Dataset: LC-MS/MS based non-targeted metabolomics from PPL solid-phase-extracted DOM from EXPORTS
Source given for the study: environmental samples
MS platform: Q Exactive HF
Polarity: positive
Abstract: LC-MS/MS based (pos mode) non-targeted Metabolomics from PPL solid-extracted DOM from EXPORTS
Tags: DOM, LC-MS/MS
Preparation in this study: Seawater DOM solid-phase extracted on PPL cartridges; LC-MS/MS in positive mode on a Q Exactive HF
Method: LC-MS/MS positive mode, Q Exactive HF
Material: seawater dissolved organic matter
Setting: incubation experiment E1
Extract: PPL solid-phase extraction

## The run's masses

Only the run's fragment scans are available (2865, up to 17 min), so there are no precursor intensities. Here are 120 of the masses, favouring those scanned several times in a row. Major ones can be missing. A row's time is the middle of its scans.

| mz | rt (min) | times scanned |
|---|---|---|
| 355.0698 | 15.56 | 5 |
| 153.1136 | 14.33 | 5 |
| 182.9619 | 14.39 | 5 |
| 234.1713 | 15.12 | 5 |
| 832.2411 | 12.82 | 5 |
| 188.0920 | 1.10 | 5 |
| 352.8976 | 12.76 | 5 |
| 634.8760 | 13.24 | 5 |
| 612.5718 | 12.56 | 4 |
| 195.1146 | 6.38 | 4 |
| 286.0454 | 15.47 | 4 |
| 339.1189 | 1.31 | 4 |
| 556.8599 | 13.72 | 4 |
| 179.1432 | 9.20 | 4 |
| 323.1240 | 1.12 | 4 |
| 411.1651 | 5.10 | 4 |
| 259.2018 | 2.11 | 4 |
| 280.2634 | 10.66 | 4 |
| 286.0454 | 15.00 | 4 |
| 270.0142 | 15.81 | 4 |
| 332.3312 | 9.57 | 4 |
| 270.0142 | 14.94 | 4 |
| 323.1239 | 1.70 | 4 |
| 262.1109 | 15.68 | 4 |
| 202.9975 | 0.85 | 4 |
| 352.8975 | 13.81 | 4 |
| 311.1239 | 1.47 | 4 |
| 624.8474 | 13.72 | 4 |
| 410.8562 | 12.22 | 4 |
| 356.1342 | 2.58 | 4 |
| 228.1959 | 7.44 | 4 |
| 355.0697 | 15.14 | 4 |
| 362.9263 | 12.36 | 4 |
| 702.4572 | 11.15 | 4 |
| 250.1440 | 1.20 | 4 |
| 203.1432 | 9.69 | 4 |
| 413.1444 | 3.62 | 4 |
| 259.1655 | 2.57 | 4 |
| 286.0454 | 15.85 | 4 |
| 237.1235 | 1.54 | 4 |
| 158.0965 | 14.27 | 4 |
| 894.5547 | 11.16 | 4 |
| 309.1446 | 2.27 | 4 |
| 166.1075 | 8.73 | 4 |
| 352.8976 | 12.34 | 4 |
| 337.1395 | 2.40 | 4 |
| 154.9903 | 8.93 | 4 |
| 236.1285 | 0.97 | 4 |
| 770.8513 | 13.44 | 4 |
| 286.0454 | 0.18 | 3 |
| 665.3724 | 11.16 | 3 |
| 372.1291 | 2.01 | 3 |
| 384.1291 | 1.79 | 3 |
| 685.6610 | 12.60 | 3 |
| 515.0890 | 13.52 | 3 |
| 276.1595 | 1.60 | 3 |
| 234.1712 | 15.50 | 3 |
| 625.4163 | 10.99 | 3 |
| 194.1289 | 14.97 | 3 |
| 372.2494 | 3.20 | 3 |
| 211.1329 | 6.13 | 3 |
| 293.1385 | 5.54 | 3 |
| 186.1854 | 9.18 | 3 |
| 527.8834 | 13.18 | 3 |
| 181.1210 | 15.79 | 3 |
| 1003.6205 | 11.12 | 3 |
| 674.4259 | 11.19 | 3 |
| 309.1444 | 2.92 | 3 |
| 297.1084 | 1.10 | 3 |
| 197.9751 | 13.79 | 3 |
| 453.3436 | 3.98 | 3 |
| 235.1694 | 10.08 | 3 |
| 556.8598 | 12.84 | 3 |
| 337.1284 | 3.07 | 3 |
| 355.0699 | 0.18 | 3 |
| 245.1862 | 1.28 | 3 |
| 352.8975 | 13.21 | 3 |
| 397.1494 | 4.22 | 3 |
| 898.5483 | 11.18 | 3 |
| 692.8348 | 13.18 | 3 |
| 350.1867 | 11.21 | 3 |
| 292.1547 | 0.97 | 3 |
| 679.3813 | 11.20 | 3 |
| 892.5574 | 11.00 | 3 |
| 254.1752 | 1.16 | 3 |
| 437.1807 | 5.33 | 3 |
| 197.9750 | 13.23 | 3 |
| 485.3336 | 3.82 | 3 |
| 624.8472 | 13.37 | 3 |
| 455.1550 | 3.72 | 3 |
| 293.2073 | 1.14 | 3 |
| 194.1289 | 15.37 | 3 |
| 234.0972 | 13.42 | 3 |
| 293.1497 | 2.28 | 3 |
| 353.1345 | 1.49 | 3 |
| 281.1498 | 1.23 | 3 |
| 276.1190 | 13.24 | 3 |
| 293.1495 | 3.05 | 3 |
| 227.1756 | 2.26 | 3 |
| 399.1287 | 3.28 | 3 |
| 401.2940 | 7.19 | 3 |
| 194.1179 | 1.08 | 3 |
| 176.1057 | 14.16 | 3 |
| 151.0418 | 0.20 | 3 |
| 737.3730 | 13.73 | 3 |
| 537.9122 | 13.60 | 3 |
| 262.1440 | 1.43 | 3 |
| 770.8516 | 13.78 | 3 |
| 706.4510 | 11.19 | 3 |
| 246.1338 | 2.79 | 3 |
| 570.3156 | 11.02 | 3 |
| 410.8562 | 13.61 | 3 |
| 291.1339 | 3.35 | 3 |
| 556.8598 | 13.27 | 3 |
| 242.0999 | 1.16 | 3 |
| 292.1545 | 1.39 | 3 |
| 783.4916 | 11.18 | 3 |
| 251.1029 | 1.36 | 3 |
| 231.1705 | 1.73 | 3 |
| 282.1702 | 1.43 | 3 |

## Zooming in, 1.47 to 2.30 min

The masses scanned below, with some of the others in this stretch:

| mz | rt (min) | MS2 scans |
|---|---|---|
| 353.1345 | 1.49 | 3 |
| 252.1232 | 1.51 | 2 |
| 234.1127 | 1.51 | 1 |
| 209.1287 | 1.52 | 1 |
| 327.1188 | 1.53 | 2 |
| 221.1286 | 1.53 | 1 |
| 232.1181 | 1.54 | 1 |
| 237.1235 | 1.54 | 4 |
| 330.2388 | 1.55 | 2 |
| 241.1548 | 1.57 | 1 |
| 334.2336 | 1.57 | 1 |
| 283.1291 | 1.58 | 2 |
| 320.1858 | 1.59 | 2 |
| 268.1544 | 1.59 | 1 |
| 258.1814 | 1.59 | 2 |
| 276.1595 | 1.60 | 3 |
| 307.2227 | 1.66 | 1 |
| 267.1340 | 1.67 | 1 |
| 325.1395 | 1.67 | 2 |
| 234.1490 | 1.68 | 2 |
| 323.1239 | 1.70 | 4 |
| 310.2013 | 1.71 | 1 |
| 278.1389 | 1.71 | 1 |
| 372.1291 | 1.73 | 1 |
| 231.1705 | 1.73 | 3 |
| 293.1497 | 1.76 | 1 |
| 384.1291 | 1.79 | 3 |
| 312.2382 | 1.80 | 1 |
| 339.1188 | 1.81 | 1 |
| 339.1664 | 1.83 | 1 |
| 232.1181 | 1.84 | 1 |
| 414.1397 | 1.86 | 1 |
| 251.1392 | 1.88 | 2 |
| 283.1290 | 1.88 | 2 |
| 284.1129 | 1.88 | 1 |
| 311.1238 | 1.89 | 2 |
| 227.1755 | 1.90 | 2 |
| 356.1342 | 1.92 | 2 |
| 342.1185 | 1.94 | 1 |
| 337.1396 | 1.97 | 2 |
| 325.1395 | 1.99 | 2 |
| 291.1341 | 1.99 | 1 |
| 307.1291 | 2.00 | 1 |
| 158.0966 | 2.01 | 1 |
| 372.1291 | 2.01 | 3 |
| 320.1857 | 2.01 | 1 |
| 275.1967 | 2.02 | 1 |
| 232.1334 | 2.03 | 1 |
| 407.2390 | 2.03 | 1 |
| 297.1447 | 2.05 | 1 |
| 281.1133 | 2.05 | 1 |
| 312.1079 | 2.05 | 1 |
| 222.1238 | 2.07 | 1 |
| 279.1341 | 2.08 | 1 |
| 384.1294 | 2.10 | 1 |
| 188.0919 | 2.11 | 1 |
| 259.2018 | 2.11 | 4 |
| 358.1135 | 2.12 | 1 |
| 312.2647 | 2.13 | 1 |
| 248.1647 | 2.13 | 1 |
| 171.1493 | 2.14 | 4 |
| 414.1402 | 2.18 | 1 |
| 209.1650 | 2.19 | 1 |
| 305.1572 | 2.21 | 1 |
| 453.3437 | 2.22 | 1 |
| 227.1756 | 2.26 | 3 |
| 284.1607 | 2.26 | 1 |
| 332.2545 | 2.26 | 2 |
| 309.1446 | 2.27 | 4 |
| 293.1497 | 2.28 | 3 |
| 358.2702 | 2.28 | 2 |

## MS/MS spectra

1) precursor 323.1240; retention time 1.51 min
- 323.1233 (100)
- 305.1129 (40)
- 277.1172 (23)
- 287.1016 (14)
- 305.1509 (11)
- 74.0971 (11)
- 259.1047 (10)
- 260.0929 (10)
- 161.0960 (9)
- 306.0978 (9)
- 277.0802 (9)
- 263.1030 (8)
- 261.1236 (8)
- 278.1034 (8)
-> Ion formula C15H19N2O6+; adduct and structure open. Estimated probability 0.99.
Peaks:
- 74.0971: C4H12N+
- 161.0960: C11H13O+
- 260.0929: C14H14NO4+
- 261.1236: C14H17N2O3+
- 263.1030: C13H15N2O4+
- 278.1034: C14H16NO5+
- 306.0978: C15H16NO6+
- 323.1233: C15H19N2O6+ precursor

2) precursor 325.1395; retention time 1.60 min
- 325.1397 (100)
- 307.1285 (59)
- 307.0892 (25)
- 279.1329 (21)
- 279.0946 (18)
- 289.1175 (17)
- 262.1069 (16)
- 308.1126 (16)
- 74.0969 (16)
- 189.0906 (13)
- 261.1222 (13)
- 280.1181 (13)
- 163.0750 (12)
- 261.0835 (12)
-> Ion formula probably C15H21N2O6+.

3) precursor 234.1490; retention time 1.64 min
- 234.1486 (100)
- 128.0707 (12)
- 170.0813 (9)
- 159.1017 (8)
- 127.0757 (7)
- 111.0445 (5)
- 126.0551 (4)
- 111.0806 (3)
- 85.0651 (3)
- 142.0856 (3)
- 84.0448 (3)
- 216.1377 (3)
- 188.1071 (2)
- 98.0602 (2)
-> Ion formula C14H20NO2+; adduct and structure open. Estimated probability 0.94.
Peaks:
- 84.0448: C4H6NO+
- 85.0651: C5H9O+
- 98.0602: C5H8NO+
- 111.0445: C6H7O2+
- 111.0806: C7H11O+
- 126.0551: C6H8NO2+
- 127.0757: C7H11O2+
- 128.0707: C6H10NO2+
- 188.1071: C12H14NO+
- 234.1486: C14H20NO2+ precursor

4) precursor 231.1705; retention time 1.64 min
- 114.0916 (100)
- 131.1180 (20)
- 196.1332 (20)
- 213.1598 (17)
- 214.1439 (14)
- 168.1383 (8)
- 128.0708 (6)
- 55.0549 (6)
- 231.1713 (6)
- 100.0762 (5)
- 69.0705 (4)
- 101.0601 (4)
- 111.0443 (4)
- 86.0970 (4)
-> Ion formula C11H23N2O3+; adduct and structure open. Estimated probability 1.00.
Candidates for C11H22N2O3 [M+H]+, with the chance of each:
- 6-(5-hydroxypentanoylamino)hexanamide, NC(=O)CCCCCNC(=O)CCCCO (0.18)
- not listed (0.82)
Peaks:
- 55.0549: C4H7+
- 69.0705: C5H9+
- 100.0762: C5H10NO+
- 101.0601: C5H9O2+
- 114.0916: C6H12NO+
- 128.0708: C6H10NO2+
- 131.1180: C6H15N2O+
- 168.1383: C10H18NO+
- 196.1332: C11H18NO2+
- 213.1598: C11H21N2O2+
- 214.1439: C11H20NO3+
- 231.1713: C11H23N2O3+ precursor

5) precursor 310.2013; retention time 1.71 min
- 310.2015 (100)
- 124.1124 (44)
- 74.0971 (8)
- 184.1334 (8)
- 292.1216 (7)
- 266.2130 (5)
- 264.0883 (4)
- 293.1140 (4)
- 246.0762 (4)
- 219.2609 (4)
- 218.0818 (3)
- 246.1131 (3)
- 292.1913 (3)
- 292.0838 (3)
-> Ion formula C17H28NO4+; adduct and structure open. Estimated probability 0.98.
Peaks:
- 74.0971: C4H12N+
- 124.1124: C8H14N+
- 184.1334: C10H18NO2+
- 266.2130: C16H28NO2+
- 292.1913: C17H26NO3+
- 310.2015: C17H28NO4+ precursor

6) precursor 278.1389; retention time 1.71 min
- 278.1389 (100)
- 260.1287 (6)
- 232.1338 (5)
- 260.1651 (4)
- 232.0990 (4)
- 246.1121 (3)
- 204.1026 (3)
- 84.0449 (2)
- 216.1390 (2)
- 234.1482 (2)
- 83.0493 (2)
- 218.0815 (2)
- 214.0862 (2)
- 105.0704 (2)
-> Ion formula C15H20NO4+; adduct and structure open. Estimated probability 0.99.
Peaks:
- 83.0493: C5H7O+
- 84.0449: C4H6NO+
- 105.0704: C8H9+
- 204.1026: C12H14NO2+
- 214.0862: C13H12NO2+
- 216.1390: C14H18NO+
- 218.0815: C12H12NO3+
- 232.1338: C14H18NO2+
- 260.1287: C15H18NO3+
- 278.1389: C15H20NO4+ precursor

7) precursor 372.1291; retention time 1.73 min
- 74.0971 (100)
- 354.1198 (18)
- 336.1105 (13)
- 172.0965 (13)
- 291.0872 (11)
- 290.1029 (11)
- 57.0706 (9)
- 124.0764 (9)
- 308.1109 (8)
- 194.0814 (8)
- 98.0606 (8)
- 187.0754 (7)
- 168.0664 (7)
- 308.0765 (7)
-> Ion formula C16H22NO9+; adduct and structure open. Estimated probability 0.96.
Candidates for C16H21NO9 [M+H]+, with the chance of each:
- NC1C(O)C(C(=O)c2ccccc2)C(O)(C(=O)O)OC1C(O)C(O)CO (0.07)
- O=C1CC(c2ccc(OC(O)(O)O)c(OC3(O)CCCC3)c2)C(O)(O)N1 (0.04)
- not listed (0.89)
Peaks:
- 57.0706: C4H9+
- 74.0971: C4H12N+
- 98.0606: C5H8NO+
- 124.0764: C7H10NO+
- 168.0664: C8H10NO3+
- 172.0965: C8H14NO3+
- 187.0754: C12H11O2+
- 194.0814: C10H12NO3+
- 290.1029: C15H16NO5+
- 291.0872: C15H15O6+
- 308.0765: C14H14NO7+
- 354.1198: C16H20NO8+

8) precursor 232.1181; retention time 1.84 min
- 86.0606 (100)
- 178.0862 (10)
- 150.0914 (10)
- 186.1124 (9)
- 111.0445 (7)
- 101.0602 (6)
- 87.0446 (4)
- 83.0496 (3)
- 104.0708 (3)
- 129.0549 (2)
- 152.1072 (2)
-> Likely formula C10H17NO5 ([M+H]+, ion C10H18NO5+). Estimated probability 0.99.
Candidates for C10H17NO5 [M+H]+, with the chance of each:
- 6-(3-carboxypropylamino)-6-oxohexanoic acid, O=C(O)CCCCC(=O)NCCCC(=O)O (in silico) (0.15)
- not listed (0.85)
Peaks:
- 86.0606: C4H8NO+
- 101.0602: C5H9O2+
- 111.0445: C6H7O2+
- 150.0914: C9H12NO+
- 178.0862: C10H12NO2+
- 186.1124: C9H16NO3+

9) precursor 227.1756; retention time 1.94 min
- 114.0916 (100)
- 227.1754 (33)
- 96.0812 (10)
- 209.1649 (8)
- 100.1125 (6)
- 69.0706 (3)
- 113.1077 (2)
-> Ion formula C12H23N2O2+; adduct and structure open. Estimated probability 0.99.
Peaks:
- 96.0812: C6H10N+
- 100.1125: C6H14N+
- 114.0916: C6H12NO+
- 209.1649: C12H21N2O+
- 227.1754: C12H23N2O2+ precursor

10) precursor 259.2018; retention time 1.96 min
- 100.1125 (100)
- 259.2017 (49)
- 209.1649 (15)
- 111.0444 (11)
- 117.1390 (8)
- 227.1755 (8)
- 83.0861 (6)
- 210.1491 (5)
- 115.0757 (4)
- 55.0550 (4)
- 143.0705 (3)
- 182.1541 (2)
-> Likely formula C13H26N2O3 ([M+H]+, ion C13H27N2O3+). Estimated probability 0.99. Class: Fatty Acyls.
Candidates for C13H26N2O3 [M+H]+, with the chance of each:
- methyl 6-(6-aminohexylamino)-6-oxohexanoate, COC(=O)CCCCC(=O)NCCCCCCN (0.45)
- 7-(6-aminohexylamino)-7-oxoheptanoic acid, NCCCCCCNC(=O)CCCCCC(=O)O (0.18)
- not listed (0.37)
Peaks:
- 83.0861: C6H11+
- 100.1125: C6H14N+
- 111.0444: C6H7O2+
- 115.0757: C6H11O2+
- 117.1390: C6H17N2+
- 209.1649: C12H21N2O+
- 210.1491: C12H20NO2+
- 227.1755: C12H23N2O2+
- 259.2017: C13H27N2O3+ precursor

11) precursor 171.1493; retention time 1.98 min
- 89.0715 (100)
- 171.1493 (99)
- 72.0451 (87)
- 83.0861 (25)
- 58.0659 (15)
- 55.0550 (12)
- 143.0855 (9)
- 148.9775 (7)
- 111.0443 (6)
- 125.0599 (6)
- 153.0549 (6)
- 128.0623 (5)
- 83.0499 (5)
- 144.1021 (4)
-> Likely formula C9H18N2O ([M+H]+, ion C9H19N2O+). Estimated probability 0.95.
Candidates for C9H18N2O [M+H]+, with the chance of each:
- 3-Cyclohexyl-1,1-dimethylurea, CN(C)C(=O)NC1CCCCC1 (0.44)
- not listed (0.56)
Peaks:
- 55.0550: C4H7+
- 58.0659: C3H8N+
- 72.0451: C3H6NO+
- 83.0499: C5H7O+
- 83.0861: C6H11+
- 89.0715: C3H9N2O+
- 171.1493: C9H19N2O+ precursor

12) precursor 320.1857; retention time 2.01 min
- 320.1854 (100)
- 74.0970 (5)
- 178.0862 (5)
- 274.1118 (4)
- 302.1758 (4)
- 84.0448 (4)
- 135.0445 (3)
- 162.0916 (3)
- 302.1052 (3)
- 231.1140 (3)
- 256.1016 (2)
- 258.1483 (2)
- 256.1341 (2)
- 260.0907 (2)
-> Likely formula C18H25NO4 ([M+H]+, ion C18H26NO4+). Estimated probability 0.82.
Peaks:
- 74.0970: C4H12N+
- 84.0448: C4H6NO+
- 135.0445: C8H7O2+
- 162.0916: C10H12NO+
- 178.0862: C10H12NO2+
- 256.1341: C16H18NO2+
- 302.1758: C18H24NO3+
- 320.1854: C18H26NO4+ precursor

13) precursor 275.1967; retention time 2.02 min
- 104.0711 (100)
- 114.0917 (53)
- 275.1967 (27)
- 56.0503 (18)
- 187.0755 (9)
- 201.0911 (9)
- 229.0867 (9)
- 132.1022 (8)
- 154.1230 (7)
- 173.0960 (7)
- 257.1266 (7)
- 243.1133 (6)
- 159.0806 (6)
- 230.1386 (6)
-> Ion formula probably C13H27N2O4+. Estimated probability 0.82.
Peaks:
- 56.0503: C3H6N+
- 104.0711: C4H10NO2+
- 114.0917: C6H12NO+
- 132.1022: C6H14NO2+
- 154.1230: C9H16NO+
- 230.1386: C11H20NO4+
- 275.1967: C13H27N2O4+ precursor

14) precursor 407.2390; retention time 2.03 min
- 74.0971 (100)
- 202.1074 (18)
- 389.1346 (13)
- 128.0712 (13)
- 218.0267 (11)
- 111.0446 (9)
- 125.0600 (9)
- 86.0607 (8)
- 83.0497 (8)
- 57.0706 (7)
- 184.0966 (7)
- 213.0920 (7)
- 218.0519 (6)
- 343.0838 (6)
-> By mass alone: 128.0712 C6H10NO2+, 125.0600 C7H9O2+, 111.0446 C6H7O2+, 86.0607 C4H8NO+, 83.0497 C5H7O+, 74.0971 C4H12N+. Candidate ion formulas, none certain: C18H35N2O8+ 0.34.

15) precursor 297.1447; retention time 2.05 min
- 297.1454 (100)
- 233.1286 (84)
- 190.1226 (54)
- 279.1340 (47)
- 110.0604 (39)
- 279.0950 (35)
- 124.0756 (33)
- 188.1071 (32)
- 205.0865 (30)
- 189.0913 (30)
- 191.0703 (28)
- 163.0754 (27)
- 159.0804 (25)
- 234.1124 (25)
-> Ion formula C14H21N2O5+; adduct and structure open. Estimated probability 0.97.
Peaks:
- 110.0604: C6H8NO+
- 124.0756: C7H10NO+
- 159.0804: C11H11O+
- 163.0754: C10H11O2+
- 188.1071: C12H14NO+
- 189.0913: C12H13O2+
- 190.1226: C12H16NO+
- 191.0703: C11H11O3+
- 205.0865: C12H13O3+
- 233.1286: C13H17N2O2+
- 234.1124: C13H16NO3+
- 279.1340: C14H19N2O4+
- 297.1454: C14H21N2O5+ precursor

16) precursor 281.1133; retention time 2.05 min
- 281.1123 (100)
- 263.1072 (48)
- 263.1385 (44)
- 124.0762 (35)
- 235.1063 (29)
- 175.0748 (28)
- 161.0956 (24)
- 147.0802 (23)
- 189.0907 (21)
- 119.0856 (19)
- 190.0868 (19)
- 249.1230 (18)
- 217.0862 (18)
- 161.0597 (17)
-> Likely formula C13H16N2O5 ([M+H]+, ion C13H17N2O5+). Estimated probability 0.75.
Peaks:
- 119.0856: C9H11+
- 124.0762: C7H10NO+
- 147.0802: C10H11O+
- 161.0597: C10H9O2+
- 189.0907: C12H13O2+
- 190.0868: C11H12NO2+
- 281.1123: C13H17N2O5+ precursor

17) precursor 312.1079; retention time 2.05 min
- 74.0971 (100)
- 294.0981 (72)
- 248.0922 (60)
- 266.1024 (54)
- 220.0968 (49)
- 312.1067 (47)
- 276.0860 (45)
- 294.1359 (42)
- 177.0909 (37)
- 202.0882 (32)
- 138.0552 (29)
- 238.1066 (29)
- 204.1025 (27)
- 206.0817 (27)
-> Likely formula C14H17NO7 ([M+H]+, ion C14H18NO7+). Estimated probability 0.84.
Candidates for C14H17NO7 [M+H]+, with the chance of each:
- O=C(O)CCC(NC(Cc1ccc(O)cc1)C(=O)O)C(=O)O (0.27)
- CC12C(=O)N(C(CC(=O)O)C(=O)O)C(=O)C1(C)C1CCC2O1 (0.03)
- not listed (0.70)
Peaks:
- 74.0971: C4H12N+
- 138.0552: C7H8NO2+
- 177.0909: C11H13O2+
- 204.1025: C12H14NO2+
- 206.0817: C11H12NO3+
- 220.0968: C12H14NO3+
- 248.0922: C13H14NO4+
- 266.1024: C13H16NO5+
- 294.0981: C14H16NO6+
- 312.1067: C14H18NO7+ precursor

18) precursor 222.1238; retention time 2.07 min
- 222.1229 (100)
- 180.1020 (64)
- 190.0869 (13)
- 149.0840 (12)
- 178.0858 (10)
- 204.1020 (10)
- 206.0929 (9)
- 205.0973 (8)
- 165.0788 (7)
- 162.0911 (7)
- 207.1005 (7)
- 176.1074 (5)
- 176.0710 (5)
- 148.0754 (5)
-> Neutral losses: NH3 to 205.0973. Candidate ion formulas, none certain: C11H16N3O2+ 0.92. Under C11H16N3O2+: assigned ions: 206.0929 C10H12N3O2+, 205.0973 C11H13N2O2+, 180.1020 C10H14NO2+, 176.0710 C10H10NO2+, 162.0911 C10H12NO+, 148.0754 C9H10NO+.

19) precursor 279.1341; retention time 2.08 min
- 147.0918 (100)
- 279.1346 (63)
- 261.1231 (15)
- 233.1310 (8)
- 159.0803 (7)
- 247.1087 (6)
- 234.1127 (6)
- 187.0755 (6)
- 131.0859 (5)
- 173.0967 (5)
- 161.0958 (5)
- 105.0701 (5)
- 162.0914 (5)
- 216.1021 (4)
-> Ion formula C14H19N2O4+; adduct and structure open. Estimated probability 0.95.
Peaks:
- 105.0701: C8H9+
- 131.0859: C10H11+
- 147.0918: C9H11N2+
- 159.0803: C11H11O+
- 161.0958: C11H13O+
- 162.0914: C10H12NO+
- 173.0967: C12H13O+
- 187.0755: C12H11O2+
- 216.1021: C13H14NO2+
- 234.1127: C13H16NO3+
- 247.1087: C13H15N2O3+
- 279.1346: C14H19N2O4+ precursor

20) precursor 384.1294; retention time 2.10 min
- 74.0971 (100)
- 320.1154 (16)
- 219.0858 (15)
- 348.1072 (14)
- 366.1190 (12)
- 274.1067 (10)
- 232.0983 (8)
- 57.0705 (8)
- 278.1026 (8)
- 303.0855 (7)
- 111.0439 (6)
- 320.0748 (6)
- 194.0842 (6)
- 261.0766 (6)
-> Ion formula probably C17H22NO9+. This scan alone may not settle the call. Estimated probability 0.82.
Peaks:
- 57.0705: C4H9+
- 74.0971: C4H12N+
- 111.0439: C6H7O2+
- 232.0983: C13H14NO3+
- 261.0766: C14H13O5+
- 278.1026: C14H16NO5+
- 366.1190: C17H20NO8+

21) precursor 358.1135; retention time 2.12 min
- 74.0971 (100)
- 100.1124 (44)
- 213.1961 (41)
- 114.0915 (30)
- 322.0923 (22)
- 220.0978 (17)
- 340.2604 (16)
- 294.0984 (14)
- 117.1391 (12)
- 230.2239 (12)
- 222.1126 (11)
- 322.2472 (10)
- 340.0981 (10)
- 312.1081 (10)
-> Ion formula probably C15H20NO9+. Estimated probability 0.82.
Peaks:
- 74.0971: C4H12N+
- 100.1124: C6H14N+
- 114.0915: C6H12NO+
- 220.0978: C12H14NO3+
- 222.1126: C12H16NO3+
- 294.0984: C14H16NO6+
- 312.1081: C14H18NO7+
- 322.0923: C15H16NO7+

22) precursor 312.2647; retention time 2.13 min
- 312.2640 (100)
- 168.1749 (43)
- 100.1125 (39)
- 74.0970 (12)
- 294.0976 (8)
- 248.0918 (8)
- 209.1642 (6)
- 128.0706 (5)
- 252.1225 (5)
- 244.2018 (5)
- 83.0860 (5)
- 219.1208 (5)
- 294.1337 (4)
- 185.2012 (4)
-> Ion formula probably C17H34N3O2+. Estimated probability 0.82.
Peaks:
- 74.0970: C4H12N+
- 83.0860: C6H11+
- 100.1125: C6H14N+
- 128.0706: C6H10NO2+
- 168.1749: C11H22N+
- 185.2012: C11H25N2+
- 244.2018: C12H26N3O2+
- 312.2640: C17H34N3O2+ precursor

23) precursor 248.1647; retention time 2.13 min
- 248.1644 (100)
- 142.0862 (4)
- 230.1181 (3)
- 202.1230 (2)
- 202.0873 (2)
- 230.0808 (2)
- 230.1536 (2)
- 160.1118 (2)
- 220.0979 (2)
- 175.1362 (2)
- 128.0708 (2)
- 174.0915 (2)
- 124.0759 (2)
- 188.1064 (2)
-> Ion formula C15H22NO2+; adduct and structure open.

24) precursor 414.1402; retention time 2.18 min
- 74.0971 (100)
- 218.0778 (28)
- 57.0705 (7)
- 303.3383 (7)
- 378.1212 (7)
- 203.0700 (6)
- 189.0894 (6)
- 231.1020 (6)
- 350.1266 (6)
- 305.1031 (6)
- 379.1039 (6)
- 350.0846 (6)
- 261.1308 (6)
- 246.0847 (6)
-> By mass alone: 74.0971 C4H12N+, 57.0705 C4H9+.

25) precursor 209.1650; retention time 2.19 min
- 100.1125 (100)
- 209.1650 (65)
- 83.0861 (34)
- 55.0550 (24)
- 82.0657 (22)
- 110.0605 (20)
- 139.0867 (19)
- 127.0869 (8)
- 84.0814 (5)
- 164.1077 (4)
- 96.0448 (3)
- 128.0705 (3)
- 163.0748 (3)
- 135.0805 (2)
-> Ion formula C12H21N2O+; adduct and structure open. Estimated probability 1.00.
Peaks:
- 55.0550: C4H7+
- 82.0657: C5H8N+
- 83.0861: C6H11+
- 84.0814: C5H10N+
- 100.1125: C6H14N+
- 110.0605: C6H8NO+
- 127.0869: C6H11N2O+
- 139.0867: C7H11N2O+
- 164.1077: C10H14NO+
- 209.1650: C12H21N2O+ precursor

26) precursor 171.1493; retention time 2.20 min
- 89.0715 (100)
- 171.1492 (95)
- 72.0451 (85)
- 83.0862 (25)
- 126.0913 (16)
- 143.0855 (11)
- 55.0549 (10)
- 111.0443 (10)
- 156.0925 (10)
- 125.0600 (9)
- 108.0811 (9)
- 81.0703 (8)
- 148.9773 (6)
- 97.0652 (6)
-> Likely formula C9H18N2O ([M+H]+, ion C9H19N2O+). Estimated probability 0.89.
Candidates for C9H18N2O [M+H]+, with the chance of each:
- 3-Cyclohexyl-1,1-dimethylurea, CN(C)C(=O)NC1CCCCC1 (0.29)
- not listed (0.71)
Peaks:
- 55.0549: C4H7+
- 72.0451: C3H6NO+
- 81.0703: C6H9+
- 83.0862: C6H11+
- 89.0715: C3H9N2O+
- 97.0652: C6H9O+
- 108.0811: C7H10N+
- 126.0913: C7H12NO+
- 171.1492: C9H19N2O+ precursor

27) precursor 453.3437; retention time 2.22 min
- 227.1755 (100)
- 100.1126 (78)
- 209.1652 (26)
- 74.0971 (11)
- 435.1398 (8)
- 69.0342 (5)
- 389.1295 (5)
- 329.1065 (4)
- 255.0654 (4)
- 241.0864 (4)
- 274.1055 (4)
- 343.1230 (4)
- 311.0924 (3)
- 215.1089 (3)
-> Ion formula probably C24H45N4O4+. Estimated probability 0.86.
Peaks:
- 69.0342: C4H5O+
- 74.0971: C4H12N+
- 100.1126: C6H14N+
- 209.1652: C12H21N2O+
- 227.1755: C12H23N2O2+

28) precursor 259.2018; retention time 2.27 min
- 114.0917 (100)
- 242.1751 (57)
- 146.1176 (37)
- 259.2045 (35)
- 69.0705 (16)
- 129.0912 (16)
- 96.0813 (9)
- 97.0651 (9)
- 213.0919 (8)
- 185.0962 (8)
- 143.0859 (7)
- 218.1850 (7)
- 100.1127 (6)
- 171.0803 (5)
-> Likely formula C13H26N2O3 ([M+H]+, ion C13H27N2O3+). Estimated probability 0.98.
Peaks:
- 69.0705: C5H9+
- 96.0813: C6H10N+
- 97.0651: C6H9O+
- 100.1127: C6H14N+
- 114.0917: C6H12NO+
- 129.0912: C7H13O2+
- 146.1176: C7H16NO2+
- 242.1751: C13H24NO3+
- 259.2045: C13H27N2O3+ precursor

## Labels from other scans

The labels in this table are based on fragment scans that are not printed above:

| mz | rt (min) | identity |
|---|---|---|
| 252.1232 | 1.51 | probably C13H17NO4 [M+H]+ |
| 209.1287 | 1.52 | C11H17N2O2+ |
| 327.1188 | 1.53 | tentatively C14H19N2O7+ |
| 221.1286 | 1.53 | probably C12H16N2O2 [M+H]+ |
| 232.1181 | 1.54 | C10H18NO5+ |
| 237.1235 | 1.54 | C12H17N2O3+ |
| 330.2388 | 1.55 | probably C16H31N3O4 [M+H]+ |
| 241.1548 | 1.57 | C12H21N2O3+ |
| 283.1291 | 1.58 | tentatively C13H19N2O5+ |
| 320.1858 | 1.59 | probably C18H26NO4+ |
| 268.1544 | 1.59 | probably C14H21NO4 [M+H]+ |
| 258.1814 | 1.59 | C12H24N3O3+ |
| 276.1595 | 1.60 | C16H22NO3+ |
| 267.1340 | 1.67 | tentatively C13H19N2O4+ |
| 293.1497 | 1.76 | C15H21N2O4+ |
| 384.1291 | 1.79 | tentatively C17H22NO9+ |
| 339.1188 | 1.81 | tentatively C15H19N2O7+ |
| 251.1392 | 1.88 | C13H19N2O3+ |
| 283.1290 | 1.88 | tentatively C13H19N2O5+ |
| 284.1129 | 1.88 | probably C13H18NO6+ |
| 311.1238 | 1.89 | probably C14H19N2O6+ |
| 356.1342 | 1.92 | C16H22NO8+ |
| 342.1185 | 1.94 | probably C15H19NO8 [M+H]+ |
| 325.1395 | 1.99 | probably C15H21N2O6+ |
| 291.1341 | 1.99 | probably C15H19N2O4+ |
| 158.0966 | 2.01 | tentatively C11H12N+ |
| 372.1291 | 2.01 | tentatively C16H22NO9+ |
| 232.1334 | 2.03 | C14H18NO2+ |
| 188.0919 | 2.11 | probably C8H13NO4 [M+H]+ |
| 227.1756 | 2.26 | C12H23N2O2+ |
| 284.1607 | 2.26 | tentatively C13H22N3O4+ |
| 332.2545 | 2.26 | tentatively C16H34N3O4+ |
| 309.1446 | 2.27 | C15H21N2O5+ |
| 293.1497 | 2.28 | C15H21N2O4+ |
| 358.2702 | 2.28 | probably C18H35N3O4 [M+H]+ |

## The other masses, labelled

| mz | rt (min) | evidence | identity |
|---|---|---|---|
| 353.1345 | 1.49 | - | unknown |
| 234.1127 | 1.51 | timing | probably [M+H-H2O]+ of the molecule that gives 252.1232 (C13H17NO4) |
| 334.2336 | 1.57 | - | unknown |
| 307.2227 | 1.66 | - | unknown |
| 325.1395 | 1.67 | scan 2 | tentatively C15H21N2O6+ |
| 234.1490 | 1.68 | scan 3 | C14H20NO2+ |
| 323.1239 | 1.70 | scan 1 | C15H19N2O6+ |
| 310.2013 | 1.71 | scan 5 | C17H28NO4+ |
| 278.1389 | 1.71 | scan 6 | C15H20NO4+ |
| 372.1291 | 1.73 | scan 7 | C16H22NO9+ |
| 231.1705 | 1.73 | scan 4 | C11H23N2O3+ |
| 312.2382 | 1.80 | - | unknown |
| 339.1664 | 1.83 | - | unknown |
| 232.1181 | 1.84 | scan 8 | probably C10H17NO5 [M+H]+ |
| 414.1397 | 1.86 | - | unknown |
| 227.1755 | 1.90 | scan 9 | C12H23N2O2+ |
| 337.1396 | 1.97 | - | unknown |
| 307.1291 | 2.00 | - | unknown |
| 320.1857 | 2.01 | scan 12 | probably C18H25NO4 [M+H]+ |
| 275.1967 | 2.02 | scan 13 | tentatively C13H27N2O4+ |
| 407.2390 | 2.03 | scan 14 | unknown |
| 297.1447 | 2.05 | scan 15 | C14H21N2O5+ |
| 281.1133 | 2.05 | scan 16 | probably C13H16N2O5 [M+H]+ |
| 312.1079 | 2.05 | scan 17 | probably C14H17NO7 [M+H]+ |
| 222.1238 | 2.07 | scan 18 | unknown |
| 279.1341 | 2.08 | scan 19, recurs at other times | C14H19N2O4+ (perhaps background, or a peak's tail) |
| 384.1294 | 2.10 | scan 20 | tentatively C17H22NO9+ |
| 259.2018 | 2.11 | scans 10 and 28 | probably C13H26N2O3 [M+H]+ |
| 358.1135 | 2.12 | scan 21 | tentatively C15H20NO9+ |
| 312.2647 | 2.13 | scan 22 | tentatively C17H34N3O2+ |
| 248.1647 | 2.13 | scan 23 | probably C15H22NO2+ |
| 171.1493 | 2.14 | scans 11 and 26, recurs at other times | probably C9H18N2O [M+H]+ (perhaps background, or a peak's tail) |
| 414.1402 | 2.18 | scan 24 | unknown |
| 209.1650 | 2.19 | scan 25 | C12H21N2O+ |
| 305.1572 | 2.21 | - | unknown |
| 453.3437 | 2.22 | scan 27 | tentatively C24H45N4O4+ |

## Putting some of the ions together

- At 1.51 min, 2 masses probably come from one molecule, C13H17NO4: 252.1232 [M+H]+ and 234.1127 [M+H-H2O]+.